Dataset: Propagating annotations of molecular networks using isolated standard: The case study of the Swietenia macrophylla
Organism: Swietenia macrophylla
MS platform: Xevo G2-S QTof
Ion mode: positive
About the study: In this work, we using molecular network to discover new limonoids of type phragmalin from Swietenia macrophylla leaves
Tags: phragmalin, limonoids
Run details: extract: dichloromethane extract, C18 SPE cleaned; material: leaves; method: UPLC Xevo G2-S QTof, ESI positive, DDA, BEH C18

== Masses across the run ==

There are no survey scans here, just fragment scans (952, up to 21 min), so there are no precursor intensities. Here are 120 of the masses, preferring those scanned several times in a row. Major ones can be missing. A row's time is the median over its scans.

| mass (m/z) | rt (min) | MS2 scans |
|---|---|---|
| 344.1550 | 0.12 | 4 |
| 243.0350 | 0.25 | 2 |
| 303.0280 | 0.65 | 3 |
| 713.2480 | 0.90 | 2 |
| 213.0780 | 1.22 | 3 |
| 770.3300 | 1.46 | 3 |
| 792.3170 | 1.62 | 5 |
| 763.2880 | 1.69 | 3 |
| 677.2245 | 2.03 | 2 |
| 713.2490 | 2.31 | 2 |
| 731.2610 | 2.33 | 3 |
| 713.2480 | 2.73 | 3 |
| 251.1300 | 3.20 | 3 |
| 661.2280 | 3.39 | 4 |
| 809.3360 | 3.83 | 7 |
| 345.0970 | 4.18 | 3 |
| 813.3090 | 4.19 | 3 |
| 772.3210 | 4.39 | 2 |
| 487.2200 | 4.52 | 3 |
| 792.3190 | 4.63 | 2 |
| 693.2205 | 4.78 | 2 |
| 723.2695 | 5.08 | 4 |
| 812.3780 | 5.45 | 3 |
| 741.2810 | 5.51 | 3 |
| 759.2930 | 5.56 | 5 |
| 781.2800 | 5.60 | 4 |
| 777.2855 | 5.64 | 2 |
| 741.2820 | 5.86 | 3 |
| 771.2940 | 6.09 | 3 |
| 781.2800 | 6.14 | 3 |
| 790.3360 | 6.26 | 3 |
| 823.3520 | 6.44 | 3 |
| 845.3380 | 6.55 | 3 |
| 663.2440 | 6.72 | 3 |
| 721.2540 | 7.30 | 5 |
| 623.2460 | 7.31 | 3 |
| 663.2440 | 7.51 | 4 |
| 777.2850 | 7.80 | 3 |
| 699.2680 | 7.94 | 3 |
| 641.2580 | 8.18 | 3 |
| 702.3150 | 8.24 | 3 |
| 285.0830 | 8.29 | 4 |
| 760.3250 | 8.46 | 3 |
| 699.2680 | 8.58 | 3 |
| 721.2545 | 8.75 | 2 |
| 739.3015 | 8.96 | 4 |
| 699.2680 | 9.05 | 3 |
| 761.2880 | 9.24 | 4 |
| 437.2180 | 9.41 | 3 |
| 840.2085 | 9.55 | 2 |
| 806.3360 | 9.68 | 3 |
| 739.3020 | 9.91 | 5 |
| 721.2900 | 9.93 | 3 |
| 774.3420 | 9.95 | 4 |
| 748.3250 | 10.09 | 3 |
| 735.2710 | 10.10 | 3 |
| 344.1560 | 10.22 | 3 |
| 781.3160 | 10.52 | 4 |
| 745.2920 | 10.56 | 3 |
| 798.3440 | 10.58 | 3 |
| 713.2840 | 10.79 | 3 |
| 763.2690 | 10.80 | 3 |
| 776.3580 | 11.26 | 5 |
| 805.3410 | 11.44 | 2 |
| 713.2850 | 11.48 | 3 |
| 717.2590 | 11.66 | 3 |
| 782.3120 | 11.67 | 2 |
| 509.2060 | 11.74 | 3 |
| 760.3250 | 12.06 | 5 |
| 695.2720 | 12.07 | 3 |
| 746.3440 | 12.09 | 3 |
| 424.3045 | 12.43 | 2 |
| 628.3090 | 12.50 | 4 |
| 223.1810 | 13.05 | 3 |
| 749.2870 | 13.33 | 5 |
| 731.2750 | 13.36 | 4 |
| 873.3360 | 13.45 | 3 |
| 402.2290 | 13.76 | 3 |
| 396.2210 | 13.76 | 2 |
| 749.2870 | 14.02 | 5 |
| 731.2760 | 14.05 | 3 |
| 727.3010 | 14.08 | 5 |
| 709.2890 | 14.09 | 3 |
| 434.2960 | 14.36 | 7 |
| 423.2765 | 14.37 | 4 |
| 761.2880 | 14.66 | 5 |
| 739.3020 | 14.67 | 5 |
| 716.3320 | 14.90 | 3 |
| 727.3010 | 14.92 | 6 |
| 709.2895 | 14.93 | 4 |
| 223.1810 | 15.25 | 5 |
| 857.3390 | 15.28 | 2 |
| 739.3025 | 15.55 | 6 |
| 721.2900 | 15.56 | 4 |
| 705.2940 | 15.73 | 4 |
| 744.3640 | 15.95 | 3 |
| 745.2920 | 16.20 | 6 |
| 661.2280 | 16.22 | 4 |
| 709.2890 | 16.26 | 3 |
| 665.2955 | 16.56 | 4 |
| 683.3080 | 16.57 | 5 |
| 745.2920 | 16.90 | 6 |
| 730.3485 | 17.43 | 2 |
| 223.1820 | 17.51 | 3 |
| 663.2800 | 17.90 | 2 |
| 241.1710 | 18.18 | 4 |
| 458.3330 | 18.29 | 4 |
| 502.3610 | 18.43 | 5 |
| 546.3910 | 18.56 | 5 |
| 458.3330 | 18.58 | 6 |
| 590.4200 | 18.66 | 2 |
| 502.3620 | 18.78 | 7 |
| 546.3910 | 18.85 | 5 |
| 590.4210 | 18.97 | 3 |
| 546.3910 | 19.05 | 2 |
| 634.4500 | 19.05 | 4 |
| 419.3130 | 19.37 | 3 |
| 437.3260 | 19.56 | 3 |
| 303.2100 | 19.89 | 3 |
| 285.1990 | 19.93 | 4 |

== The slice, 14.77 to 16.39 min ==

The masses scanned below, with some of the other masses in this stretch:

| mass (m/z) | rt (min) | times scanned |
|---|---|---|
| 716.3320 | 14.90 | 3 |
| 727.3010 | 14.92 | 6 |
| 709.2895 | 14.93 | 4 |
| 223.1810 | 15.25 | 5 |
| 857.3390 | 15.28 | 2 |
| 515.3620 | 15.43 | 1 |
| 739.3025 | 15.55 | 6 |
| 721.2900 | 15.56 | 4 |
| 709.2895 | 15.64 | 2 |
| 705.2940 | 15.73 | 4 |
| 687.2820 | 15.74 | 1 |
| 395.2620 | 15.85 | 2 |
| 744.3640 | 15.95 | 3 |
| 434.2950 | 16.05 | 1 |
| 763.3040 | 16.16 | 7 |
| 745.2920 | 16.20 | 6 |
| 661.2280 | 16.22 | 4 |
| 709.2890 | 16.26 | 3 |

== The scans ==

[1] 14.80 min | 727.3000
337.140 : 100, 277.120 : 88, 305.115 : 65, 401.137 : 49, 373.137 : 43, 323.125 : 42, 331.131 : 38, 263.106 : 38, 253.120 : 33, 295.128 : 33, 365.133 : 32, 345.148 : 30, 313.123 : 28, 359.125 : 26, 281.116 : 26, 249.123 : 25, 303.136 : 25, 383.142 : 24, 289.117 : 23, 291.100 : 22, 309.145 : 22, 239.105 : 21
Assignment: Tentative composition C38H47O14+. A better scan would help confirm this.

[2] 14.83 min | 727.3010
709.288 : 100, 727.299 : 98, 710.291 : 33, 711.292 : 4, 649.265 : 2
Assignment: Losses from the precursor: H2O to 709.288. Tentative composition C38H47O14+.

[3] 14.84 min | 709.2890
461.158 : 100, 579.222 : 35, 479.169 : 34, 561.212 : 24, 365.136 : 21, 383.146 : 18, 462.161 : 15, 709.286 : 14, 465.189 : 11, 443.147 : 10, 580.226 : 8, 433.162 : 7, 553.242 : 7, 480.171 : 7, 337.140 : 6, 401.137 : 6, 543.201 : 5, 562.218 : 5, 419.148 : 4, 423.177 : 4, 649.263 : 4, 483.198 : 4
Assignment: Tentative composition C38H45O13+. This ion alone may not settle the call.

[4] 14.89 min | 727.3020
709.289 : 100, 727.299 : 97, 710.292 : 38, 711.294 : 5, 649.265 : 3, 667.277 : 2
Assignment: Losses from the precursor: H2O to 709.289. Tentative composition C38H47O14+.

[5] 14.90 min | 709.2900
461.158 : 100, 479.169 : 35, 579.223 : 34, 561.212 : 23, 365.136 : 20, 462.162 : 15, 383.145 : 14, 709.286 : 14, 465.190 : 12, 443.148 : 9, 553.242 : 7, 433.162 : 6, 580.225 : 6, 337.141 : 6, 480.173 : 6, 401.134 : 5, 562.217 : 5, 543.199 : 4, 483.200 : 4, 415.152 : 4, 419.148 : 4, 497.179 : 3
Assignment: Tentative composition C38H45O13+. This ion alone may not settle the call.

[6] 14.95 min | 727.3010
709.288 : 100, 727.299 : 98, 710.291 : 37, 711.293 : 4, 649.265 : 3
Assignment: Losses from the precursor: H2O to 709.288. Tentative composition C38H47O14+.

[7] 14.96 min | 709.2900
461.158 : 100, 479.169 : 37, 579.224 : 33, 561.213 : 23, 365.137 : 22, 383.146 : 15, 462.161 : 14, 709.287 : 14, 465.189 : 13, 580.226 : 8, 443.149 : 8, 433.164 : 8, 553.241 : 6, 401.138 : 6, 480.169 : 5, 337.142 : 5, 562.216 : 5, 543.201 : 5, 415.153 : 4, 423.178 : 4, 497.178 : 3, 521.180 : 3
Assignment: Tentative composition C38H45O13+. This ion alone may not settle the call.

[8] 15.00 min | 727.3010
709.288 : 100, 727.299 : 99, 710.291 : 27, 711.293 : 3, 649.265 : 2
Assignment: Losses from the precursor: H2O to 709.288. Tentative composition C38H47O14+.

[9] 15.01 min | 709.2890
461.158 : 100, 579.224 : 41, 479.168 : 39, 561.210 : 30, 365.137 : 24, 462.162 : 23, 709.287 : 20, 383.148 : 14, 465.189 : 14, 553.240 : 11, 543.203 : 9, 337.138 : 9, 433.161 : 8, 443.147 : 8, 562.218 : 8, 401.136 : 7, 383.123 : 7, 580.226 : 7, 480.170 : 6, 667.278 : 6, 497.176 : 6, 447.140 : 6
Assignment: Tentative composition C38H45O13+. This ion alone may not settle the call.

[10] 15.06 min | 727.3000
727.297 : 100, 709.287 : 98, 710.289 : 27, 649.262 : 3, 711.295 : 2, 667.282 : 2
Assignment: Losses from the precursor: H2O to 709.287. [M+H]+ of C38H46O14; a weak lead is CC=C(C)C(=O)OC1C2(C)CC3(O)C1(O)C1OC4(C(C)C)OC15C1=CC(=O)OC(c6ccoc6)C1(C)CCC5(O4)C3(C)C2C(OC(C)=O)C(=O)OC or something close to it.

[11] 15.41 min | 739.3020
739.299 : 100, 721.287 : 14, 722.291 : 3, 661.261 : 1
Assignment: Losses from the precursor: H2O to 721.287. Tentative composition C39H47O14+.

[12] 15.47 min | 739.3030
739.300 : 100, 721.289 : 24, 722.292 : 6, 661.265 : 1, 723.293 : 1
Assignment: Losses from the precursor: H2O to 721.289. Tentative composition C39H47O14+.

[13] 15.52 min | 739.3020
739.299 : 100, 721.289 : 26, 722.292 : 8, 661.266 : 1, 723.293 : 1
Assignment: Losses from the precursor: H2O to 721.289. Tentative composition C39H47O14+.

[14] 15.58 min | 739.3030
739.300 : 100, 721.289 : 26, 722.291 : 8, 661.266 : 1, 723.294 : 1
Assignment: Losses from the precursor: H2O to 721.289. Tentative composition C39H47O14+.

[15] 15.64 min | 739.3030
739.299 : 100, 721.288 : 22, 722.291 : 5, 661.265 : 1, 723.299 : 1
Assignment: Losses from the precursor: H2O to 721.288. Tentative composition C39H47O14+.

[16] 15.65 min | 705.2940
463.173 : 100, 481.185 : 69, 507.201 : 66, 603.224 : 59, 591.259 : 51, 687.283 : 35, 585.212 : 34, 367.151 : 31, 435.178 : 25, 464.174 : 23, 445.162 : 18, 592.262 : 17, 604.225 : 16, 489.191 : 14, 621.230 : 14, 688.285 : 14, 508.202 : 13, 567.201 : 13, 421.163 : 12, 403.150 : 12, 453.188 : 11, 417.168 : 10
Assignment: Ion formula C39H45O12+; adduct and structure open. A better scan would help confirm this.

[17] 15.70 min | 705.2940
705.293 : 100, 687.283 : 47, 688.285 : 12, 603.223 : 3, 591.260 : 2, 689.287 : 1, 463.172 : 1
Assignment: Ion formula C39H45O12+; adduct and structure open.

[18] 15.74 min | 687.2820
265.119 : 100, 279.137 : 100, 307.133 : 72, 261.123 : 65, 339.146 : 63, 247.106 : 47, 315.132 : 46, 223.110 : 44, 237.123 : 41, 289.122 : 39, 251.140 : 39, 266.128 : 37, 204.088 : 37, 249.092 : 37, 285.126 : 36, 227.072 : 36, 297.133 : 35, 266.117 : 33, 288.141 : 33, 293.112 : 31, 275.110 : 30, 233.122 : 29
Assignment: Tentative composition C39H43O11+. This ion alone may not settle the call.

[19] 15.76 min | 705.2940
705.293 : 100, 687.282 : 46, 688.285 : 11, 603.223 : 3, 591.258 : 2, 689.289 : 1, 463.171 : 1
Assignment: Tentatively xylogranin B, CCC(C)C12OC3C4(O1)C1=CC(=O)OC(c5ccoc5)C1(C)CCC4(O2)C1(C)C(CC(=O)OC)C2(C)CC1(O)C3(O)C2OC(=O)c1ccccc1 (C39H44O12, [M+H]+). Class: Prenol lipids.
Chance of each structure for C39H44O12 [M+H]+:
  xylogranin B, CCC(C)C12OC3C4(O1)C1=CC(=O)OC(c5ccoc5)C1(C)CCC4(O2)C1(C)C(CC(=O)OC)C2(C)CC1(O)C3(O)C2OC(=O)c1ccccc1 0.56
  other 0.44

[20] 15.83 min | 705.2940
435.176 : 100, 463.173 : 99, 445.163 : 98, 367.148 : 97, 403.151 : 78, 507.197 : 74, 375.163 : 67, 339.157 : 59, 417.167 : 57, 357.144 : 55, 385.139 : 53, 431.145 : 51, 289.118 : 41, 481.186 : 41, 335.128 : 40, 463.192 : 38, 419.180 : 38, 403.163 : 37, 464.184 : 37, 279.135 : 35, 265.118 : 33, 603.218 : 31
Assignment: Ion formula C39H45O12+; adduct and structure open. A better scan would help confirm this.

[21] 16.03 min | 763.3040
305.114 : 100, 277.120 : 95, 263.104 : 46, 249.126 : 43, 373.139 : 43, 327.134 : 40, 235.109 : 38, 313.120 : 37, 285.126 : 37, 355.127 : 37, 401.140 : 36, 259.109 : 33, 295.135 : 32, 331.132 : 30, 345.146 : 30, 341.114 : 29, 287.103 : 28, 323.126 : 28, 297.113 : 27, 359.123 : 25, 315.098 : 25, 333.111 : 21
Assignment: Tentative composition C41H47O14+. A better scan would help confirm this.

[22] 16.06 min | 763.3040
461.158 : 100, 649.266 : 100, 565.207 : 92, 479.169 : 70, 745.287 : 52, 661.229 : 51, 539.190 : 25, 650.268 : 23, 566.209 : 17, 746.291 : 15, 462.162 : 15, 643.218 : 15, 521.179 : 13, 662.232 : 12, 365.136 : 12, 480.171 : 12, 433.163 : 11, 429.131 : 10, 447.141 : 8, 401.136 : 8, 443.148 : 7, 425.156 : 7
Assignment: Tentative composition C41H47O14+. A better scan would help confirm this.

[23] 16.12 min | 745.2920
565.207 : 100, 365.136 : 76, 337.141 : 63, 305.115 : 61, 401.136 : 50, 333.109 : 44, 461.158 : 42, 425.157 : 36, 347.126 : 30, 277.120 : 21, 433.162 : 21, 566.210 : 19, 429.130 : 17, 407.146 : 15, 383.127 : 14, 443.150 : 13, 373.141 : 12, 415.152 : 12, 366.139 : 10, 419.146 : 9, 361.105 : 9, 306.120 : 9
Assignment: Tentative composition C41H45O13+. This ion alone may not settle the call.

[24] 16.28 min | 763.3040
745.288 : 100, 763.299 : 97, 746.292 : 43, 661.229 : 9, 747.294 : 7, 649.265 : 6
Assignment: Losses from the precursor: H2O to 745.288. Tentative composition C41H47O14+.

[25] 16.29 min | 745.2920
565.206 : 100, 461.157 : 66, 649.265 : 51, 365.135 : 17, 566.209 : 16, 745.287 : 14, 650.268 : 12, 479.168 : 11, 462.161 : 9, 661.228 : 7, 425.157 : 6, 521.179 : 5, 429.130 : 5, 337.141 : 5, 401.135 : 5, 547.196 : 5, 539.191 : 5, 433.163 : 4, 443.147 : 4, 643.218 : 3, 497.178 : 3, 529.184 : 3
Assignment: Tentative composition C41H45O13+. This ion alone may not settle the call.

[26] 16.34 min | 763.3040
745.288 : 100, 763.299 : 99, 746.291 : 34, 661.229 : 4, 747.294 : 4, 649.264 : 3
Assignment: Losses from the precursor: H2O to 745.288. Tentative composition C41H47O14+.

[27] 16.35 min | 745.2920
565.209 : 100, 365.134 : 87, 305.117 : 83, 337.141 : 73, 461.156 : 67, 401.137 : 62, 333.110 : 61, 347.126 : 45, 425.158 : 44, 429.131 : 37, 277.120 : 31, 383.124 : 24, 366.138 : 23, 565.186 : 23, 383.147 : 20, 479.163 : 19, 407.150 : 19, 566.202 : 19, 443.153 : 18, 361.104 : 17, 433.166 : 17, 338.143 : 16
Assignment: Tentative composition C41H45O13+. This ion alone may not settle the call.

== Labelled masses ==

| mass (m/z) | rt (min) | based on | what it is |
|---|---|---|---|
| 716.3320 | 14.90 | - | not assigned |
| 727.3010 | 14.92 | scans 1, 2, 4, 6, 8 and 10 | tentatively CC=C(C)C(=O)OC1C2(C)CC3(O)C1(O)C1OC4(C(C)C)OC15C1=CC(=O)OC(c6ccoc6)C1(C)CCC5(O4)C3(C)C2C(OC(C)=O)C(=O)OC or an isomer, C38H46O14 [M+H]+ |
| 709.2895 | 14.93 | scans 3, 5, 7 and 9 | tentatively C38H45O13+ |
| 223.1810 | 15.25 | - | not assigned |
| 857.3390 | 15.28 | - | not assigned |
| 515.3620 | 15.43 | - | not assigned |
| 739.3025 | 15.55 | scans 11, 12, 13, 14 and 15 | tentatively C39H47O14+ |
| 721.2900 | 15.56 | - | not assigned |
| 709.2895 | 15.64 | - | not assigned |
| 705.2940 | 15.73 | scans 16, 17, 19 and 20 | tentatively xylogranin B, C39H44O12 [M+H]+ |
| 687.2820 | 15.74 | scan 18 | tentatively C39H43O11+ |
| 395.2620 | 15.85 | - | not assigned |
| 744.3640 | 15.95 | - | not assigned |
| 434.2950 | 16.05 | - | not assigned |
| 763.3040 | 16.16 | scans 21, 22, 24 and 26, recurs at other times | tentatively C41H47O14+ (perhaps background, or a peak's tail) |
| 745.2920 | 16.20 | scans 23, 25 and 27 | tentatively C41H45O13+ |
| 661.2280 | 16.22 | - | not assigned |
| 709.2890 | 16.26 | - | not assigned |